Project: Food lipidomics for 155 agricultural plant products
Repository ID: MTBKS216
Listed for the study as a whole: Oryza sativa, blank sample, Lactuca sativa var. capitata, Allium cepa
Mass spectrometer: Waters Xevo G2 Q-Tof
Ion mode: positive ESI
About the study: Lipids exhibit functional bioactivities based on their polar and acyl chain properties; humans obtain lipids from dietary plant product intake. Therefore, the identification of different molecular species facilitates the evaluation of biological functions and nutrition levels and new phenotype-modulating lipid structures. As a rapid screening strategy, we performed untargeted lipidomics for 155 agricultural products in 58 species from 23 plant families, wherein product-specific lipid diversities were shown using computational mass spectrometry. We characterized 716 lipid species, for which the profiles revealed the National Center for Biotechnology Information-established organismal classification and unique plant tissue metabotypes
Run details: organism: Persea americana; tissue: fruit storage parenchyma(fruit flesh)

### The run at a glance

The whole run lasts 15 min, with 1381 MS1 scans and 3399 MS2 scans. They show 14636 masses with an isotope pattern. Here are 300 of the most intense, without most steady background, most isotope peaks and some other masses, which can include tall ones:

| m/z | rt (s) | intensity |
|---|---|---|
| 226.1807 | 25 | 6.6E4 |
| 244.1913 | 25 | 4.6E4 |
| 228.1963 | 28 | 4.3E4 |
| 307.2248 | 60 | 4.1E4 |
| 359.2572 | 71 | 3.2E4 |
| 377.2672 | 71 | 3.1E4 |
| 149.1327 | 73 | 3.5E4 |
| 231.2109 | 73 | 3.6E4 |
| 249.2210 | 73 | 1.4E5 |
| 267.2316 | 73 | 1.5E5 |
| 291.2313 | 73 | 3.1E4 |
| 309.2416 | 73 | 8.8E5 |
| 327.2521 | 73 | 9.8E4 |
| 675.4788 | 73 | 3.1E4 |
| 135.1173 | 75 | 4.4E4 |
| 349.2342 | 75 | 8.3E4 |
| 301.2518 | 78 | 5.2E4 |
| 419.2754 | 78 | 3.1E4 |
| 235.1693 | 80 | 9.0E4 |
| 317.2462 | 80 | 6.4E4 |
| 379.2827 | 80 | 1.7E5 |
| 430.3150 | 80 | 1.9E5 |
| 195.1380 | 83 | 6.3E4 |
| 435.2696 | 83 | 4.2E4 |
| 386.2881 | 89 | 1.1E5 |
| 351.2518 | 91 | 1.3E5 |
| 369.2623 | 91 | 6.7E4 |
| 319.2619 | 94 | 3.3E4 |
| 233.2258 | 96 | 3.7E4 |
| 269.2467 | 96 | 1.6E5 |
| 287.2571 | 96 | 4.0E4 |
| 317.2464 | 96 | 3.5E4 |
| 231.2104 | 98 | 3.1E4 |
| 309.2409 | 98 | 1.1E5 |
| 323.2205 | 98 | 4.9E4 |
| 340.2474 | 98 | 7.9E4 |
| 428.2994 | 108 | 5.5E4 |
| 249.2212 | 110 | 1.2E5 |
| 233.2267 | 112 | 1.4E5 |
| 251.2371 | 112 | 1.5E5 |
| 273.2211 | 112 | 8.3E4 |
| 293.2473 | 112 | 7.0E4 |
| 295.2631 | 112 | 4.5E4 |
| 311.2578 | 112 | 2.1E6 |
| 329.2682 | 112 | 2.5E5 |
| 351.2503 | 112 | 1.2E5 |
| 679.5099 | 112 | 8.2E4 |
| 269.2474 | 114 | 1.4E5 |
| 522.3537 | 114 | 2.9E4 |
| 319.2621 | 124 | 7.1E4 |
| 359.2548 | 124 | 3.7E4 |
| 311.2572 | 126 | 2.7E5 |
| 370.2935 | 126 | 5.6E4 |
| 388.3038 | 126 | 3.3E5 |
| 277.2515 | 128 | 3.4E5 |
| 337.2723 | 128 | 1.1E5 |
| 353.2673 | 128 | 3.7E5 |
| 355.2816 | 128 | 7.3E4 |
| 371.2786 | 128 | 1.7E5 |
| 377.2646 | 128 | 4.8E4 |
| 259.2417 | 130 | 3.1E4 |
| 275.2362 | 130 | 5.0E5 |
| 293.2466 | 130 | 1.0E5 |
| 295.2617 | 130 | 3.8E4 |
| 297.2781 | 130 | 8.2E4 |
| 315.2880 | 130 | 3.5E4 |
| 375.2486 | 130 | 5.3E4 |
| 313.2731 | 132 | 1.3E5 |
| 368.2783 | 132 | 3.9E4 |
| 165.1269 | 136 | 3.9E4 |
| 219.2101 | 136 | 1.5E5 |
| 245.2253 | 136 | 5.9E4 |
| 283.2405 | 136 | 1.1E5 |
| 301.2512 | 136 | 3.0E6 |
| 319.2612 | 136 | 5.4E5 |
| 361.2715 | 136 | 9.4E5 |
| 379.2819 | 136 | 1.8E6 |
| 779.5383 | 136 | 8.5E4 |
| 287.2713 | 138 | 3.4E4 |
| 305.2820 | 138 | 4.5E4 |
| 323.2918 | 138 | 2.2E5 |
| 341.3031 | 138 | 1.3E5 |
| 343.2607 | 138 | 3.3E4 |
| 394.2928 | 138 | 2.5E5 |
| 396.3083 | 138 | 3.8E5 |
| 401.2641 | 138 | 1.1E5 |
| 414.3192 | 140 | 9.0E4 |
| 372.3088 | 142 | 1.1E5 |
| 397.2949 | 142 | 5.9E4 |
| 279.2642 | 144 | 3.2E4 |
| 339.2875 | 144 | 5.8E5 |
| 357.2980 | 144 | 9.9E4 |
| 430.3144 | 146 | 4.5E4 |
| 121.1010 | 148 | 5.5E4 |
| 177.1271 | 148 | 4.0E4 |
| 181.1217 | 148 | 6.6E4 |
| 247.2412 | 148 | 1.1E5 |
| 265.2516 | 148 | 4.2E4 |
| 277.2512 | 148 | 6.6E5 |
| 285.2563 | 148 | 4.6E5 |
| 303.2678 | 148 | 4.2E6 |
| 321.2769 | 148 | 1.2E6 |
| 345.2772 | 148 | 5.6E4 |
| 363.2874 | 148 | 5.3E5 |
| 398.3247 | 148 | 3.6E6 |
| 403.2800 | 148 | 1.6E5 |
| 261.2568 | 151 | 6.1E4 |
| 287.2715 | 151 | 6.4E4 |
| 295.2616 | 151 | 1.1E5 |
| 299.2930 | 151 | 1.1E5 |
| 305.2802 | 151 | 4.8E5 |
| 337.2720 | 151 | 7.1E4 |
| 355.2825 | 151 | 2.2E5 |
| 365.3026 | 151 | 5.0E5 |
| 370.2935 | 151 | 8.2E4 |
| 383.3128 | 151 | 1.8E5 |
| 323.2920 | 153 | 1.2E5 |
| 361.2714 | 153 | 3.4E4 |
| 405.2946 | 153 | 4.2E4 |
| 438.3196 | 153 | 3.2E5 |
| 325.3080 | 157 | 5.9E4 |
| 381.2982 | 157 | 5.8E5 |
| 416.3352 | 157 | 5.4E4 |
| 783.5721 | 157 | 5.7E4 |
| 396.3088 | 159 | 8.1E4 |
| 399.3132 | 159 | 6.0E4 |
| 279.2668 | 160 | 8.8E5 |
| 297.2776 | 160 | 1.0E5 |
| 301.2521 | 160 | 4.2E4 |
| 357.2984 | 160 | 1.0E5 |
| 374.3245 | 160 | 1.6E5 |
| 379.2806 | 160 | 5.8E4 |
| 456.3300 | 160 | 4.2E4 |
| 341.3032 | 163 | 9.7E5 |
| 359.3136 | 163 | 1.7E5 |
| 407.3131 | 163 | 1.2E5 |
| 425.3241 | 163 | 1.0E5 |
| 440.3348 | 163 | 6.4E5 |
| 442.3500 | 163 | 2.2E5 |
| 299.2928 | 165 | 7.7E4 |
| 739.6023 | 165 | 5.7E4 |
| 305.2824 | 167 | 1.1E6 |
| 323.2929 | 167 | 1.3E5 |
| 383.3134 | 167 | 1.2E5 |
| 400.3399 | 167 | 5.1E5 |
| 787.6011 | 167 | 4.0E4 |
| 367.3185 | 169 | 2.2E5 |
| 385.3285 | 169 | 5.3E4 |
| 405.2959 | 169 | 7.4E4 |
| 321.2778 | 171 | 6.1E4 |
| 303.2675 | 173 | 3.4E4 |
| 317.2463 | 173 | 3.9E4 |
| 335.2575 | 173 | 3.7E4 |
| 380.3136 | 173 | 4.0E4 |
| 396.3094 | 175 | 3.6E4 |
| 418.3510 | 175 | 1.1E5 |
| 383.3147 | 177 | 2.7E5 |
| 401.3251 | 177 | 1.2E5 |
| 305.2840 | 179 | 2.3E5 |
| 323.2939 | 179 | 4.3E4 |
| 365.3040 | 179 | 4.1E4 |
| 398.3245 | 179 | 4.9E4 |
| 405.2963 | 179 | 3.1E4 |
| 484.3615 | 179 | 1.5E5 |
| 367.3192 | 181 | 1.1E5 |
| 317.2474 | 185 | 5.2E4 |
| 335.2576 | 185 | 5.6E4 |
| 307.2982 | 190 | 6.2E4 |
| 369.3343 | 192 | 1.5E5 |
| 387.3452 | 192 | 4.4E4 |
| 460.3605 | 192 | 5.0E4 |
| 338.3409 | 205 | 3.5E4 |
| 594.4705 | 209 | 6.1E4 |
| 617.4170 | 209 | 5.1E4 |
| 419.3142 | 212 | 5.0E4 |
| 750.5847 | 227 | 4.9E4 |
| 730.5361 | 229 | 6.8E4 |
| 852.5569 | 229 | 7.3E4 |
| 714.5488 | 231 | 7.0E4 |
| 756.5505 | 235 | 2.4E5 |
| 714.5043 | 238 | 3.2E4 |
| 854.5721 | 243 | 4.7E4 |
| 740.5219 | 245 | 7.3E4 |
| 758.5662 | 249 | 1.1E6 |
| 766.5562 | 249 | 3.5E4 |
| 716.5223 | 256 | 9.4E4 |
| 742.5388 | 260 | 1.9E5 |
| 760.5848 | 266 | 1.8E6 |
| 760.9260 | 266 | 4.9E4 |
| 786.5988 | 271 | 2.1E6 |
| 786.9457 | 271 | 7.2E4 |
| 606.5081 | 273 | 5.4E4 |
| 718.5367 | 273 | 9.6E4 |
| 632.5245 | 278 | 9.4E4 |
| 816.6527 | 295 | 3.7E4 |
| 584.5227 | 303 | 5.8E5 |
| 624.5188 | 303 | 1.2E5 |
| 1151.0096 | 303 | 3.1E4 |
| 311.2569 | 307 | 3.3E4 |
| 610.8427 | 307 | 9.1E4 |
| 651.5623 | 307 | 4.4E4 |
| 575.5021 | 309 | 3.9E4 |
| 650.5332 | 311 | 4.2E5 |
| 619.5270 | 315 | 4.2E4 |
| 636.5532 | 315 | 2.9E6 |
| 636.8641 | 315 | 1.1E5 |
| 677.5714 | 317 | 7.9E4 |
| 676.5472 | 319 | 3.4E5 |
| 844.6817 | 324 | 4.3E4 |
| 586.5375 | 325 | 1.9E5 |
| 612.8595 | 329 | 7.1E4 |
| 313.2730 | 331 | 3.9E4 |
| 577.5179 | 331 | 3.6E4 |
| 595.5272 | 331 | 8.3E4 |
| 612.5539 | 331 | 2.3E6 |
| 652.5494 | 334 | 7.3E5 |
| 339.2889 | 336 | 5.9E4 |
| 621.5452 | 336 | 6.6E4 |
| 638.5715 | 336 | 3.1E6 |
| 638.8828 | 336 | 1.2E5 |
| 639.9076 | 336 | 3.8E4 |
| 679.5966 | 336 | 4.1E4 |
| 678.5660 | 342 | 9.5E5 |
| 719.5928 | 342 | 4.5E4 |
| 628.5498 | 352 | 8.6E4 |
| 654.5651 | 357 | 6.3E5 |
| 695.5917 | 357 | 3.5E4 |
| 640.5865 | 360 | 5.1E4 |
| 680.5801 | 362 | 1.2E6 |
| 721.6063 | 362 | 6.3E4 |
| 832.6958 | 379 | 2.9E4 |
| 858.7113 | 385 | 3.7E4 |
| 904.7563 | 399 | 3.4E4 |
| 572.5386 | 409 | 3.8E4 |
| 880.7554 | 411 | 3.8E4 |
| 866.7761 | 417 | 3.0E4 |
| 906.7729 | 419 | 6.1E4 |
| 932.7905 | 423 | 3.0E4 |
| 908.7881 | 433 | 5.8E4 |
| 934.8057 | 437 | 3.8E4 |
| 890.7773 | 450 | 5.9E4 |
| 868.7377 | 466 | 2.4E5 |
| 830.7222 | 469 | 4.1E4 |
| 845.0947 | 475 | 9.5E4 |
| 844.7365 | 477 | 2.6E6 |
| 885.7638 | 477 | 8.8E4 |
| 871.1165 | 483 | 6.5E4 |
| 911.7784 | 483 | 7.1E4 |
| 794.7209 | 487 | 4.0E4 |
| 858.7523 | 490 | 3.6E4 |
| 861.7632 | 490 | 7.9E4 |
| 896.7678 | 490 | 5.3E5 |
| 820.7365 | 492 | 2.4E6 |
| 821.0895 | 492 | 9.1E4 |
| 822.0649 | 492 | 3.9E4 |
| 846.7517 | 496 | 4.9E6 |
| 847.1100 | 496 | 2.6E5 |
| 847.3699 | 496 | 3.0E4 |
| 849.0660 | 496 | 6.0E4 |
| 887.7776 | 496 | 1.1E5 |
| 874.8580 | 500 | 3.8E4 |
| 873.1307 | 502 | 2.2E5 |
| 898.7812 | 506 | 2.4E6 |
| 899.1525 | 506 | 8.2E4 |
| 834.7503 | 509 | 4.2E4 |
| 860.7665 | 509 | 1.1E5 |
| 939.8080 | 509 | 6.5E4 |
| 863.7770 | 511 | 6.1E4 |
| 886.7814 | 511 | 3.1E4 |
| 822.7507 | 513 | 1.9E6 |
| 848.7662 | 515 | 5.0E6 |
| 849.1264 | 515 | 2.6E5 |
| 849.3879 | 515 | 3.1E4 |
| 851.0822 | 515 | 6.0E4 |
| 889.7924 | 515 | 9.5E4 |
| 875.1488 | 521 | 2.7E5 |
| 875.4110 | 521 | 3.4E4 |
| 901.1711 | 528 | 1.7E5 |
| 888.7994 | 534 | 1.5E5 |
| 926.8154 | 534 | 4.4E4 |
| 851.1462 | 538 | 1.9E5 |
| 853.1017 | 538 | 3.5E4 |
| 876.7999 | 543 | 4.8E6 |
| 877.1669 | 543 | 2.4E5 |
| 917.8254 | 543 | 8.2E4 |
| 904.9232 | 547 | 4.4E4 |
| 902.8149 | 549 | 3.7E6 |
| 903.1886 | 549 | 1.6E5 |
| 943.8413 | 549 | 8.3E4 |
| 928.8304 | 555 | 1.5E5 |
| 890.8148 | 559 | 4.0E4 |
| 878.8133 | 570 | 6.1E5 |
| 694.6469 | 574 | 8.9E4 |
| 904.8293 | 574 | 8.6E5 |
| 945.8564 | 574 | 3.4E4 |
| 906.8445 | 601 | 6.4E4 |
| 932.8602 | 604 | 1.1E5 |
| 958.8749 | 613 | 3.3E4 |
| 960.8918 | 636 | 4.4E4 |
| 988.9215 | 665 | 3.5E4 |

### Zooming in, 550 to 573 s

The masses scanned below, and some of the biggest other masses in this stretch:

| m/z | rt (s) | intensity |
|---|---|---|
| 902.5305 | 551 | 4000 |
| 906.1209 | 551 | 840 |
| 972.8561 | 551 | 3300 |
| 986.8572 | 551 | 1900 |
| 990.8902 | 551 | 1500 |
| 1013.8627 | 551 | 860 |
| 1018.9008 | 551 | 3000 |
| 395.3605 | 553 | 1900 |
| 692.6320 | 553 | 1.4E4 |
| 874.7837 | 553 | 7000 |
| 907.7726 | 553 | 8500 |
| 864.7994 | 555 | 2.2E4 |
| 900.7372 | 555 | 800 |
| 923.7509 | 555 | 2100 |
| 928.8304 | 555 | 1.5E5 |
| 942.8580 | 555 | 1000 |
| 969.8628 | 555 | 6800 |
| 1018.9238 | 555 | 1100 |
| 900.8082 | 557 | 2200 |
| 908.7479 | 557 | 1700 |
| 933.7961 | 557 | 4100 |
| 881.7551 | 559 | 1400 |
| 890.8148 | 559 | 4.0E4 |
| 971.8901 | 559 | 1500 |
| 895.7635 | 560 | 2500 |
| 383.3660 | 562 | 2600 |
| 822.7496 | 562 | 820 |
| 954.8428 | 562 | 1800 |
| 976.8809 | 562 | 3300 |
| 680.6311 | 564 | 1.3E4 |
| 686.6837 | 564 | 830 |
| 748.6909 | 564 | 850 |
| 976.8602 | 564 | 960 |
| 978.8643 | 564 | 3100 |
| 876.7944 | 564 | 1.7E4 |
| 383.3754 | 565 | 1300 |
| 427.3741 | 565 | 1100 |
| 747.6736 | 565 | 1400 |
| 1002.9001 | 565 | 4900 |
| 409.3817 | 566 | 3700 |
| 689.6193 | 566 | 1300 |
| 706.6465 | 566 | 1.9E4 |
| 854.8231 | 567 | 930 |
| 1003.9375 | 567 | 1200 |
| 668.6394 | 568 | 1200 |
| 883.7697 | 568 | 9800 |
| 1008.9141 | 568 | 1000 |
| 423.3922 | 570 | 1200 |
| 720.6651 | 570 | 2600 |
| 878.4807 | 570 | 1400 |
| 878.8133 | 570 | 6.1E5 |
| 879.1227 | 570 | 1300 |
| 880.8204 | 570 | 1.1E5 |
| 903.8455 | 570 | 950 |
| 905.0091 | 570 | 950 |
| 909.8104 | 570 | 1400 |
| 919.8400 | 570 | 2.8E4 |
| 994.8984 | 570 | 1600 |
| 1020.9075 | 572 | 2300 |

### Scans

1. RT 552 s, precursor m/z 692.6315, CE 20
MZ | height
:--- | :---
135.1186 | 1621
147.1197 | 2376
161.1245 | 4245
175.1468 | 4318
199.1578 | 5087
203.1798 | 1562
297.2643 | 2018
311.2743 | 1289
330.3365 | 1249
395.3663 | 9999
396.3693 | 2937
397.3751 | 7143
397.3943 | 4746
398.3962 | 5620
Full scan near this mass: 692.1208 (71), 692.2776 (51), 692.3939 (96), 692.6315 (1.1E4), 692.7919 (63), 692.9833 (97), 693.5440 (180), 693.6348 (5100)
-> Peaks explained: 395.3663 C29H47+, 311.2743 C23H35+, 203.1798 C15H23+. Ion formula probably C47H82NO2+.

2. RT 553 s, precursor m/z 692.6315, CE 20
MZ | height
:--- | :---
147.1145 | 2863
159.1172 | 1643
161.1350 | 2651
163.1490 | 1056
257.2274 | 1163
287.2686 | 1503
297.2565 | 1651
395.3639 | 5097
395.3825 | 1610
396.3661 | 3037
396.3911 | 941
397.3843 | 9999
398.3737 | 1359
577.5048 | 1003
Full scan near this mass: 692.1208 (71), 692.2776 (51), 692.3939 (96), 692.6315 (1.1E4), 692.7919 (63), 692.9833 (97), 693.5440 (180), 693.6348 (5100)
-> Peaks explained: 397.3843 C29H49+, 297.2565 C22H33+, 257.2274 C19H29+, 159.1172 C12H15+. Likely formula C47H78O2 ([M+NH4]+, ion C47H82NO2+).

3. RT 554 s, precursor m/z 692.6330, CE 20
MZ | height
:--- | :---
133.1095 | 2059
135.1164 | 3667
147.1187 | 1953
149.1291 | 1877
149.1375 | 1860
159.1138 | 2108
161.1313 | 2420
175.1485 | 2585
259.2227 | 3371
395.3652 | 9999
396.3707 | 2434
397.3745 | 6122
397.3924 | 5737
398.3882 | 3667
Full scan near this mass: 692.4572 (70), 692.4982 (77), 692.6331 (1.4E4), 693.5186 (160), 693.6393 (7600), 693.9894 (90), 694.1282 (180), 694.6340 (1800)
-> Ion formula probably C47H82NO2+. Class: Steroids and steroid derivatives.

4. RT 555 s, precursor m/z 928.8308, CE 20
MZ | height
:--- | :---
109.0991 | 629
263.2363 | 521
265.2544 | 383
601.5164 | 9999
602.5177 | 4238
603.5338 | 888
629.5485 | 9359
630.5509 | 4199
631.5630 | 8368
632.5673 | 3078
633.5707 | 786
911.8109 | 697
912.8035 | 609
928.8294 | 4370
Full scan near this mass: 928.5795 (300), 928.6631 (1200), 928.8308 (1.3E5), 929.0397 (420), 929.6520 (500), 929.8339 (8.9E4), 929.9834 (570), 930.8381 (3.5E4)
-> Assigned ions: 631.5630 C41H75O4+, 629.5485 C41H73O4+, 603.5338 C39H71O4+, 601.5164 C39H69O4+. The ion is C59H110NO6+. Class: Glycerolipids.

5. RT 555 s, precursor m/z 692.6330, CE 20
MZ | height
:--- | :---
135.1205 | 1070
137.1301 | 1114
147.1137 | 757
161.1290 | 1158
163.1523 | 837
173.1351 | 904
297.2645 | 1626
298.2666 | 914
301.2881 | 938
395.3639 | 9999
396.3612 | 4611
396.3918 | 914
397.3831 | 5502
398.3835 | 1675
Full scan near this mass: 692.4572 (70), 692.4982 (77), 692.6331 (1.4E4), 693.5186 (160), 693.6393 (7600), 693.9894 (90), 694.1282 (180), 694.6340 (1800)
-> Fragments: 397.3831 C29H49+, 396.3612 C28H46N+, 301.2881 C22H37+. The ion is C47H82NO2+.

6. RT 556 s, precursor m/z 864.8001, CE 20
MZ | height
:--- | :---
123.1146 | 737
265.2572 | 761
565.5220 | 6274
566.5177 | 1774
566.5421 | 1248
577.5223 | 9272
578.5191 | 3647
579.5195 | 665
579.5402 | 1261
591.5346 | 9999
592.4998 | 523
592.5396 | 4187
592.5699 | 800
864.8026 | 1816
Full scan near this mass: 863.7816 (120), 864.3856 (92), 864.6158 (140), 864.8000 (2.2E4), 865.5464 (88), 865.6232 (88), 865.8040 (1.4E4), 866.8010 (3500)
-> Peaks explained: 592.5699 C38H74NO3+, 591.5346 C38H71O4+, 577.5223 C37H69O4+, 566.5177 C35H68NO4+, 565.5220 C36H69O4+. [M+NH4]+ of TG 51:1, C54H102O6 (rule-based lipid annotation).

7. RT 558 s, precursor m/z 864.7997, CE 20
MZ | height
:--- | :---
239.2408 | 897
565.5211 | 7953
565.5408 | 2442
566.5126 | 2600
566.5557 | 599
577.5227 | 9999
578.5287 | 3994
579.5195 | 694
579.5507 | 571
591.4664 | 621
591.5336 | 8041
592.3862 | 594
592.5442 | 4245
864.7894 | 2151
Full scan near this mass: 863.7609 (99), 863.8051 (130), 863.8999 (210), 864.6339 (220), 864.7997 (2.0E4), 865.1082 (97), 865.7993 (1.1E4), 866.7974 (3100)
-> The ion is C54H106NO6+. Class: Glycerolipids. This scan alone may not settle the call.

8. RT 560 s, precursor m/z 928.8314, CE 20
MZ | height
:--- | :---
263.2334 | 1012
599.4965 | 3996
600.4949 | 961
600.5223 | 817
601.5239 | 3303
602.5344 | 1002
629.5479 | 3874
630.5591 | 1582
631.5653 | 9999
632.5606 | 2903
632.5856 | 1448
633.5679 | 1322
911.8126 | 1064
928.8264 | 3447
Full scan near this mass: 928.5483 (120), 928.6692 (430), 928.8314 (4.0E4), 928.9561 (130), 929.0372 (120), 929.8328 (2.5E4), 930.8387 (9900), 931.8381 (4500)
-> The ion is C59H110NO6+. Class: Glycerolipids. This scan alone may not settle the call.

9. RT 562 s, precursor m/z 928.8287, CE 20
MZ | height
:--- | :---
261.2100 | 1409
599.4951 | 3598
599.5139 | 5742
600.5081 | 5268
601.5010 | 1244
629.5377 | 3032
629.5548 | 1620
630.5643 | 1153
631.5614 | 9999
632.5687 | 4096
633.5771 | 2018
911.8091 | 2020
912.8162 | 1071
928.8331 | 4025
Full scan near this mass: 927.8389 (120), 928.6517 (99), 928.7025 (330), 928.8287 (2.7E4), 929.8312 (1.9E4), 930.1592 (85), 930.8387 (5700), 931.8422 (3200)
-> Precursor loses NH3 to 911.8091. Assigned ions: 911.8091 C59H107O6+, 630.5643 C37H76NO6+. The ion is C59H110NO6+.

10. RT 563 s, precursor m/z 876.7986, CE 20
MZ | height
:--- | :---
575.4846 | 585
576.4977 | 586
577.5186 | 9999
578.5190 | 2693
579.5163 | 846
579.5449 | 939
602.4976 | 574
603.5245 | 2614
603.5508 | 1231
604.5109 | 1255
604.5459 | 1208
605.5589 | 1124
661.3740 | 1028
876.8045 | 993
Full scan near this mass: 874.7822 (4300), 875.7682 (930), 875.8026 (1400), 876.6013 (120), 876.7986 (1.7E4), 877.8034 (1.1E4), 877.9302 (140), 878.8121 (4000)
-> The ion is C55H106NO6+. Class: Glycerolipids. This scan alone may not settle the call.

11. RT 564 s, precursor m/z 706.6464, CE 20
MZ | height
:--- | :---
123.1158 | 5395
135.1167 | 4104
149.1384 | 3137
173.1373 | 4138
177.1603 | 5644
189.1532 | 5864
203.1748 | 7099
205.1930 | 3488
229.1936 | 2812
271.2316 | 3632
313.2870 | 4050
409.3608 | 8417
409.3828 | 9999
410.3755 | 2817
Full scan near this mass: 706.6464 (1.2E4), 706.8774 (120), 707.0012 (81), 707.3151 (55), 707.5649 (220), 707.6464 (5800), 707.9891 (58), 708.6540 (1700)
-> Assigned product ions: 409.3828 C30H49+, 313.2870 C23H37+. Ion formula probably C48H84NO2+. Some main peaks are unassigned, so the spectrum may be mixed.

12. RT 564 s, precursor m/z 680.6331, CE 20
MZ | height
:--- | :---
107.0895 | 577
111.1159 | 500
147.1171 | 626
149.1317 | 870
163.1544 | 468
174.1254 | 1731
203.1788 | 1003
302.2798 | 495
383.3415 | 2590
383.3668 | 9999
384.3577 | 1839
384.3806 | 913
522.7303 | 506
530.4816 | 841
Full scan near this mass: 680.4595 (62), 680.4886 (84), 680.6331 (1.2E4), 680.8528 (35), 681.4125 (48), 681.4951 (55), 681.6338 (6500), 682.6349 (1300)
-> Peaks explained: 383.3668 C28H47+, 203.1788 C15H23+, 149.1317 C11H17+, 147.1171 C11H15+. Likely formula C46H78O2 ([M+NH4]+, ion C46H82NO2+). Class: Steroids and steroid derivatives.
Candidates for C46H78O2 [M+NH4]+, with the chance of each:
- CCCCCC=CCC=CCCCCCCCC(=O)OC1CCC2(C)C(=CCC3C2CCC2(C)C(C(C)CCCCC(C)C)CCC32)C1 (15%)
- SE 28:1/18:2, CCCCCC=CCC=CCCCCCCCC(=O)OC1CCC2(C)C(=CCC3C2CCC2(C)C(C(C)CCC(C)C(C)C)CCC32)C1 (12%)
- CCC=CCC=CCCCCCCCCCC(=O)OC1CCC2(C)C(=CCC3C2CCC2(C)C(C(C)CCC(CC)C(C)C)CCC32)C1 (10%)
- CCCCCCC=CC=CCCCCCCCC(=O)OC1CCC2(C)C(=CCC3C2CCC2(C)C(C(C)CCC(C)C(C)C)CCC32)C1 (6%)
- none of these (57%)

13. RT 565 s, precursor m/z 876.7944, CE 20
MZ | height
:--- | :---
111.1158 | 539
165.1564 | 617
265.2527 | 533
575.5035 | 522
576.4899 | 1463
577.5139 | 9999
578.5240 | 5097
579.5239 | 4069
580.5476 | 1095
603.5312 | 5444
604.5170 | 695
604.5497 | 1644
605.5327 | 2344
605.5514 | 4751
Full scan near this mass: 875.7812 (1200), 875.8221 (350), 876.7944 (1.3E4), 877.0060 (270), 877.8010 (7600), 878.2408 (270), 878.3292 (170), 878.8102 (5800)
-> The ion is C55H106NO6+. Class: Glycerolipids. This scan alone may not settle the call.

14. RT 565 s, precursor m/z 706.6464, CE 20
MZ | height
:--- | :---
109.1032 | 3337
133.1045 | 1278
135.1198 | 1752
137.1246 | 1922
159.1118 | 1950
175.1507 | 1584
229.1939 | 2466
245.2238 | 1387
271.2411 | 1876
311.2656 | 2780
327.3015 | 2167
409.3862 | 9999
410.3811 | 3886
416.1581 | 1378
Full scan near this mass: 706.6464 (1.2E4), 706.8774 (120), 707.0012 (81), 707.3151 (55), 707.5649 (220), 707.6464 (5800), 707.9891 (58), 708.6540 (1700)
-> Ion formula probably C48H84NO2+. This scan alone may not settle the call.

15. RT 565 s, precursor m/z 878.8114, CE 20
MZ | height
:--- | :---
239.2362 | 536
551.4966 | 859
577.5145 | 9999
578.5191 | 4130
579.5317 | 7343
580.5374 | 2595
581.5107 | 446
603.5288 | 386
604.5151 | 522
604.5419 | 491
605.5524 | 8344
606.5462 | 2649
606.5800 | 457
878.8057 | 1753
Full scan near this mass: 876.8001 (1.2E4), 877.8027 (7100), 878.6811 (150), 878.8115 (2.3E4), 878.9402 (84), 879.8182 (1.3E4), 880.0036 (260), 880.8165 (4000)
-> Fragments: 605.5524 C39H73O4+, 579.5317 C37H71O4+. The ion is C55H108NO6+. Class: Glycerolipids.

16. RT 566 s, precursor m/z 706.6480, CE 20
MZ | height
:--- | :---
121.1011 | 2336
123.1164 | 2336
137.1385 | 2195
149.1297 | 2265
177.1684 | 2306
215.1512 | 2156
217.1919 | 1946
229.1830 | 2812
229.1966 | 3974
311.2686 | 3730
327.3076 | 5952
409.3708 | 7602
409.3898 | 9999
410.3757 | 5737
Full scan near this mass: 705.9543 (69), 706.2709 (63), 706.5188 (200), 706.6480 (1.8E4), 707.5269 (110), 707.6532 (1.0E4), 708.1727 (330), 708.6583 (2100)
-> Fragment formulas: 410.3757 C29H48N+, 229.1966 C17H25+. Ion formula probably C48H84NO2+.

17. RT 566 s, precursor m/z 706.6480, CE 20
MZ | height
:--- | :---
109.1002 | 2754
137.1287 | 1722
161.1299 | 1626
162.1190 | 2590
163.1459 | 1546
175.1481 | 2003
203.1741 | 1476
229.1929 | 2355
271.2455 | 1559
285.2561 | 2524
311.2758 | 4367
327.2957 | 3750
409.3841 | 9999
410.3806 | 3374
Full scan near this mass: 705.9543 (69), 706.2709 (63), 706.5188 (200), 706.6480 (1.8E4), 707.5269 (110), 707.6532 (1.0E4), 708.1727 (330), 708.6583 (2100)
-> Ion formula probably C48H84NO2+. This scan alone may not settle the call.

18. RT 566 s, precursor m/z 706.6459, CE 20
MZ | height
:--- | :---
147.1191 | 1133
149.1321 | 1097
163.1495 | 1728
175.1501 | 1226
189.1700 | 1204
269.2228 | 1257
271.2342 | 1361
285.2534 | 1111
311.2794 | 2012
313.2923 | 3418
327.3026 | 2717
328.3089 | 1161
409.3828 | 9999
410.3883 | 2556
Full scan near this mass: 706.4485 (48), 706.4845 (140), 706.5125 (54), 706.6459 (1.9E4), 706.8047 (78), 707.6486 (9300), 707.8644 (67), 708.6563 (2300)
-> Likely formula C48H80O2 ([M+NH4]+, ion C48H84NO2+).

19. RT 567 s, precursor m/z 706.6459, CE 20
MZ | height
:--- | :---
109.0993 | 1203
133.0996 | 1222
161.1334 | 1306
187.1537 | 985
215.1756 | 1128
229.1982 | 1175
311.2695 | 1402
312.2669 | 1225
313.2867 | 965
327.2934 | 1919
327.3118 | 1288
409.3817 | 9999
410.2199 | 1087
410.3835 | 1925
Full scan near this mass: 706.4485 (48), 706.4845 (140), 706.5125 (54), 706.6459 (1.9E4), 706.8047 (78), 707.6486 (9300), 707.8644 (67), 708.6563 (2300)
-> Peaks explained: 409.3817 C30H49+, 312.2669 C22H34N+, 161.1334 C12H17+. Likely formula C48H80O2 ([M+NH4]+, ion C48H84NO2+).
Candidates for C48H80O2 [M+NH4]+, with the chance of each:
- C=C(C)C1CCC2(C)CCC3(C)C(CCC4C5(C)CCC(OC(=O)CCCCCCCC=CCC=CCCCCC)C(C)(C)C5CCC43C)C12 (9%)
- CCCCCC=CCC=CCC=CCC=CCCCC(=O)OC1CCC2(C)C(CCC3C2CCC2(C)C(C(C)CCC(C)C(C)C)CCC32)C1 (8%)
- C=C(CCC(C)C1CCC2(C)C3CCC4C(C)C(OC(=O)CCCCCCCC=CCC=CCCCCC)CCC45CC35CCC12C)C(C)C (7%)
- CCCCCC=CCC=CCCCCCCCC(=O)OC1CCC2(C)C(CCC3(C)C2CC=C2C4CC(C)(C)CCC4(C)CCC23C)C1(C)C (5%)
- CCCCCC=CCC=CCCCCCCCC(=O)OC1CCC2(C)C(CCC3(C)C2CC=C2C4C(C)C(C)CCC4(C)CCC23C)C1(C)C (5%)
- none of these (66%)

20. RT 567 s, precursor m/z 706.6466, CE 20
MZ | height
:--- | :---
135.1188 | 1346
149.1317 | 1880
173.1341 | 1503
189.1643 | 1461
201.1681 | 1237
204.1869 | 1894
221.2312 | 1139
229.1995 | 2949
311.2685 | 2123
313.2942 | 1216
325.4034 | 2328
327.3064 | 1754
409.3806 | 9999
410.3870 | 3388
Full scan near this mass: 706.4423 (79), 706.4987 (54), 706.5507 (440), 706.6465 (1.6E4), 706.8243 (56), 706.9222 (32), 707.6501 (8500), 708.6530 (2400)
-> Tentatively SE 28:1/20:3, CCCCCC=CCC=CCC=CCCCCCCC(=O)OC1CCC2(C)C(=CCC3C2CCC2(C)C(C(C)CCC(C)C(C)C)CCC32)C1 or a related isomer (C48H80O2, [M+NH4]+).

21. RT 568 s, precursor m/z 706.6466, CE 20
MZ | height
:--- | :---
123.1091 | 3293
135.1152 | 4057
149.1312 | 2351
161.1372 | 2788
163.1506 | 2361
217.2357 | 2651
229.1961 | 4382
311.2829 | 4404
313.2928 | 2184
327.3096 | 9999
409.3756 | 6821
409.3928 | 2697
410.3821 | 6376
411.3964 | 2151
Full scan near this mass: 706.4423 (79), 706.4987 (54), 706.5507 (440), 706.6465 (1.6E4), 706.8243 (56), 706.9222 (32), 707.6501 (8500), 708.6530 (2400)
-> Fragments: 411.3964 C30H51+, 229.1961 C17H25+. Ion formula probably C48H84NO2+. Some main peaks are unassigned, so the spectrum may be mixed.

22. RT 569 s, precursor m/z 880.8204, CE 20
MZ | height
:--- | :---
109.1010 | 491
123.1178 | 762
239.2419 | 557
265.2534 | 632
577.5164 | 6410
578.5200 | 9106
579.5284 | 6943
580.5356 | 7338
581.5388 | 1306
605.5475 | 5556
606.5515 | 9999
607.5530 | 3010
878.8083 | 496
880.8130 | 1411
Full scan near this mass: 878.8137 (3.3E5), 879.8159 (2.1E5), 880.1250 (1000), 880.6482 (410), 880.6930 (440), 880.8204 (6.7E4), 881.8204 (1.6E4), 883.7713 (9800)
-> The ion is C55H108NO6+. What was isolated is the M+2 isotope of that ion.

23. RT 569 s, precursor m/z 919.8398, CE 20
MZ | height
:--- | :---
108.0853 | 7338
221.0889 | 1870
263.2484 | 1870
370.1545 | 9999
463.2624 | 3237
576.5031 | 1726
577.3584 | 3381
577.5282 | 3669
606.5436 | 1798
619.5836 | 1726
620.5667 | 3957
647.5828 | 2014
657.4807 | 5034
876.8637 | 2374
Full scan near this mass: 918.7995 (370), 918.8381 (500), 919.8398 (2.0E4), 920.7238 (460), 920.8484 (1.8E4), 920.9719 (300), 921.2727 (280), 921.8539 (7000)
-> The ion is C57H111N2O6+. Another ion of the same compound would help confirm this.

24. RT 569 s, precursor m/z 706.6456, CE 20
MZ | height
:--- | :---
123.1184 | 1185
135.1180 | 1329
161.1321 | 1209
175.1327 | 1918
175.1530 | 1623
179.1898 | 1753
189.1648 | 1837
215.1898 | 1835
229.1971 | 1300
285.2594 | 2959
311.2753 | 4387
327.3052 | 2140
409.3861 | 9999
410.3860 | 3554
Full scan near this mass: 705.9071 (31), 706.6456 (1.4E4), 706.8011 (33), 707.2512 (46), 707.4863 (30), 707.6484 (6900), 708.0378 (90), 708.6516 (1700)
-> Ion formula probably C48H84NO2+. This scan alone may not settle the call.

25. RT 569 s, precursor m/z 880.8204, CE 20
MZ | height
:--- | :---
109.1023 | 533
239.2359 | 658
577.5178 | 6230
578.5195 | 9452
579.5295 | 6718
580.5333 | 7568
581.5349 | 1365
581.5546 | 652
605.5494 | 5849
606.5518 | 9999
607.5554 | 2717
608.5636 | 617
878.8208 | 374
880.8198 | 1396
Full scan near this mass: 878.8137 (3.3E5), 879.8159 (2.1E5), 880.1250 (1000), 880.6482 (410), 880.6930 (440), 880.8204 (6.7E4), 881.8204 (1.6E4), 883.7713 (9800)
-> The ion is C55H108NO6+. What was isolated is the M+2 isotope of that ion.

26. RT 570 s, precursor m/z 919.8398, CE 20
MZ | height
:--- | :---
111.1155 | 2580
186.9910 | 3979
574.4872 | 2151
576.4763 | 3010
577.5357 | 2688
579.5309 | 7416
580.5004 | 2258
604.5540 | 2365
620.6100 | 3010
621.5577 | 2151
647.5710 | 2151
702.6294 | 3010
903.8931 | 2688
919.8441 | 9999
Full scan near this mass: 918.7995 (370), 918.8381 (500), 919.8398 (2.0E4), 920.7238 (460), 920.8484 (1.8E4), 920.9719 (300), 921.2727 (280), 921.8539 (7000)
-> The ion is C57H111N2O6+. Another ion of the same compound would help confirm this.

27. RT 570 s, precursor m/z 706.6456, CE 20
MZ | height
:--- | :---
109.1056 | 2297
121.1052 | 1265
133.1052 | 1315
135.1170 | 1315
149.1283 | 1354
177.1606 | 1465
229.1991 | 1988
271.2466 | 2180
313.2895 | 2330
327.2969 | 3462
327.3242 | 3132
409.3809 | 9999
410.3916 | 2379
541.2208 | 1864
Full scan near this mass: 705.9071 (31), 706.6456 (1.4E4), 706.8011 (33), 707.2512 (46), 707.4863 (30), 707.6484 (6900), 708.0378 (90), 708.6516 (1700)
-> Fragments: 409.3809 C30H49+, 327.3242 C21H43O2+. Likely formula C48H80O2 ([M+NH4]+, ion C48H84NO2+).

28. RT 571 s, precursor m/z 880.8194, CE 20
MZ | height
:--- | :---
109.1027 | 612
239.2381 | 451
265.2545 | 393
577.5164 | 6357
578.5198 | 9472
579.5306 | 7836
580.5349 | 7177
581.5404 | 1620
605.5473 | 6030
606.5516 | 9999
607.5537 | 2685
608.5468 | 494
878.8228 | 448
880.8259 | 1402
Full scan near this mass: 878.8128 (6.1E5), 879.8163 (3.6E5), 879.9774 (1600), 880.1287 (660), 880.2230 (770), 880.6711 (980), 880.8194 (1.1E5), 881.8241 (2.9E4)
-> The ion is C55H108NO6+. What was isolated is the M+2 isotope of that ion.

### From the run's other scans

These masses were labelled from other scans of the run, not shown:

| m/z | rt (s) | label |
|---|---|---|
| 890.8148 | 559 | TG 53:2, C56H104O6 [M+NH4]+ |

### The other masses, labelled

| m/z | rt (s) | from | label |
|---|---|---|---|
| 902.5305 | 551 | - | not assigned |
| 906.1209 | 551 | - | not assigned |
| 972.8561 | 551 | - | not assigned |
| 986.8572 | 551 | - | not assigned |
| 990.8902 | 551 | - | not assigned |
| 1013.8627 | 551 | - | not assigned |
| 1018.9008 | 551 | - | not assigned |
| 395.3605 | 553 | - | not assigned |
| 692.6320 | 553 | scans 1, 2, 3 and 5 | probably C47H78O2 [M+NH4]+ |
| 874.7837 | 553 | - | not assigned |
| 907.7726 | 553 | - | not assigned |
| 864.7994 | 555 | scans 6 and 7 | TG 51:1, C54H102O6 [M+NH4]+ |
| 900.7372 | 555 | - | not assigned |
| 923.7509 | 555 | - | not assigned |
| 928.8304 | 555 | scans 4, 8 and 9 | C59H110NO6+ |
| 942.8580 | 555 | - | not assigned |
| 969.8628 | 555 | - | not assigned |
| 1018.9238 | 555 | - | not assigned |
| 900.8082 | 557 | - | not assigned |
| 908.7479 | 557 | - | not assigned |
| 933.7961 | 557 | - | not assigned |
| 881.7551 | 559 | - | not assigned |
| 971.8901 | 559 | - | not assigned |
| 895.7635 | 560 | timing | probably [M+Na]+ of the molecule that gives 890.8148 (TG 53:2) |
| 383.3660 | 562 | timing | probably an in-source fragment of the molecule that gives 680.6311 (C46H78O2) |
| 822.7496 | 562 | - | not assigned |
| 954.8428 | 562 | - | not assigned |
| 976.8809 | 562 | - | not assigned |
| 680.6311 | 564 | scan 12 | probably C46H78O2 [M+NH4]+ |
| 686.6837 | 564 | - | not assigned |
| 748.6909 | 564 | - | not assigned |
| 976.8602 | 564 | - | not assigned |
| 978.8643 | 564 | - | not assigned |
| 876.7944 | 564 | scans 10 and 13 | probably C55H106NO6+ |
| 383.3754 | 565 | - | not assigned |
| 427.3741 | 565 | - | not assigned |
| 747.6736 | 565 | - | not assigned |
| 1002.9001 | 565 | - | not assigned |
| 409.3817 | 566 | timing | probably an in-source fragment of the molecule that gives 706.6465 (tentatively SE 28:1/20:3 or an isomer) |
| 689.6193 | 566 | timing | probably [M+H]+ of the molecule that gives 706.6465 (tentatively SE 28:1/20:3 or an isomer) |
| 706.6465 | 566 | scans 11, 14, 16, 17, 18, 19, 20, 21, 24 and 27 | tentatively SE 28:1/20:3 or an isomer, C48H80O2 [M+NH4]+ |
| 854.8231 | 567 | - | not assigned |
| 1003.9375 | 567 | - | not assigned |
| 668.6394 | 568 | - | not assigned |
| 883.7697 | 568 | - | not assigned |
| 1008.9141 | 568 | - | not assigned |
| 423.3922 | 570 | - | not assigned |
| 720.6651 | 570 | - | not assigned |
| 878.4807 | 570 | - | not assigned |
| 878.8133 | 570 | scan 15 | C55H108NO6+ |
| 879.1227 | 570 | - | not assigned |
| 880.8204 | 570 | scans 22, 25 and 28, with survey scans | probably an isotope peak of 878.8133 |
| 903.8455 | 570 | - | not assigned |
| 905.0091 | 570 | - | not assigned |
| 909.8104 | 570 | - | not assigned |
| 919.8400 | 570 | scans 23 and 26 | probably C57H111N2O6+ |
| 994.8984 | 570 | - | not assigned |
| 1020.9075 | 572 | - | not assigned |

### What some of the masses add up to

- At 559 s, 2 masses probably come from one molecule, TG 53:2 (C56H104O6): 890.8148 [M+NH4]+ and 895.7635 [M+Na]+.
- At 564 s, 2 masses probably come from one molecule, C46H78O2: 680.6311 [M+NH4]+ and 383.3660 fragment.
- At 566 s, 3 masses probably come from one molecule, tentatively SE 28:1/20:3 or an isomer (C48H80O2): 706.6465 [M+NH4]+, 689.6193 [M+H]+ and 409.3817 fragment.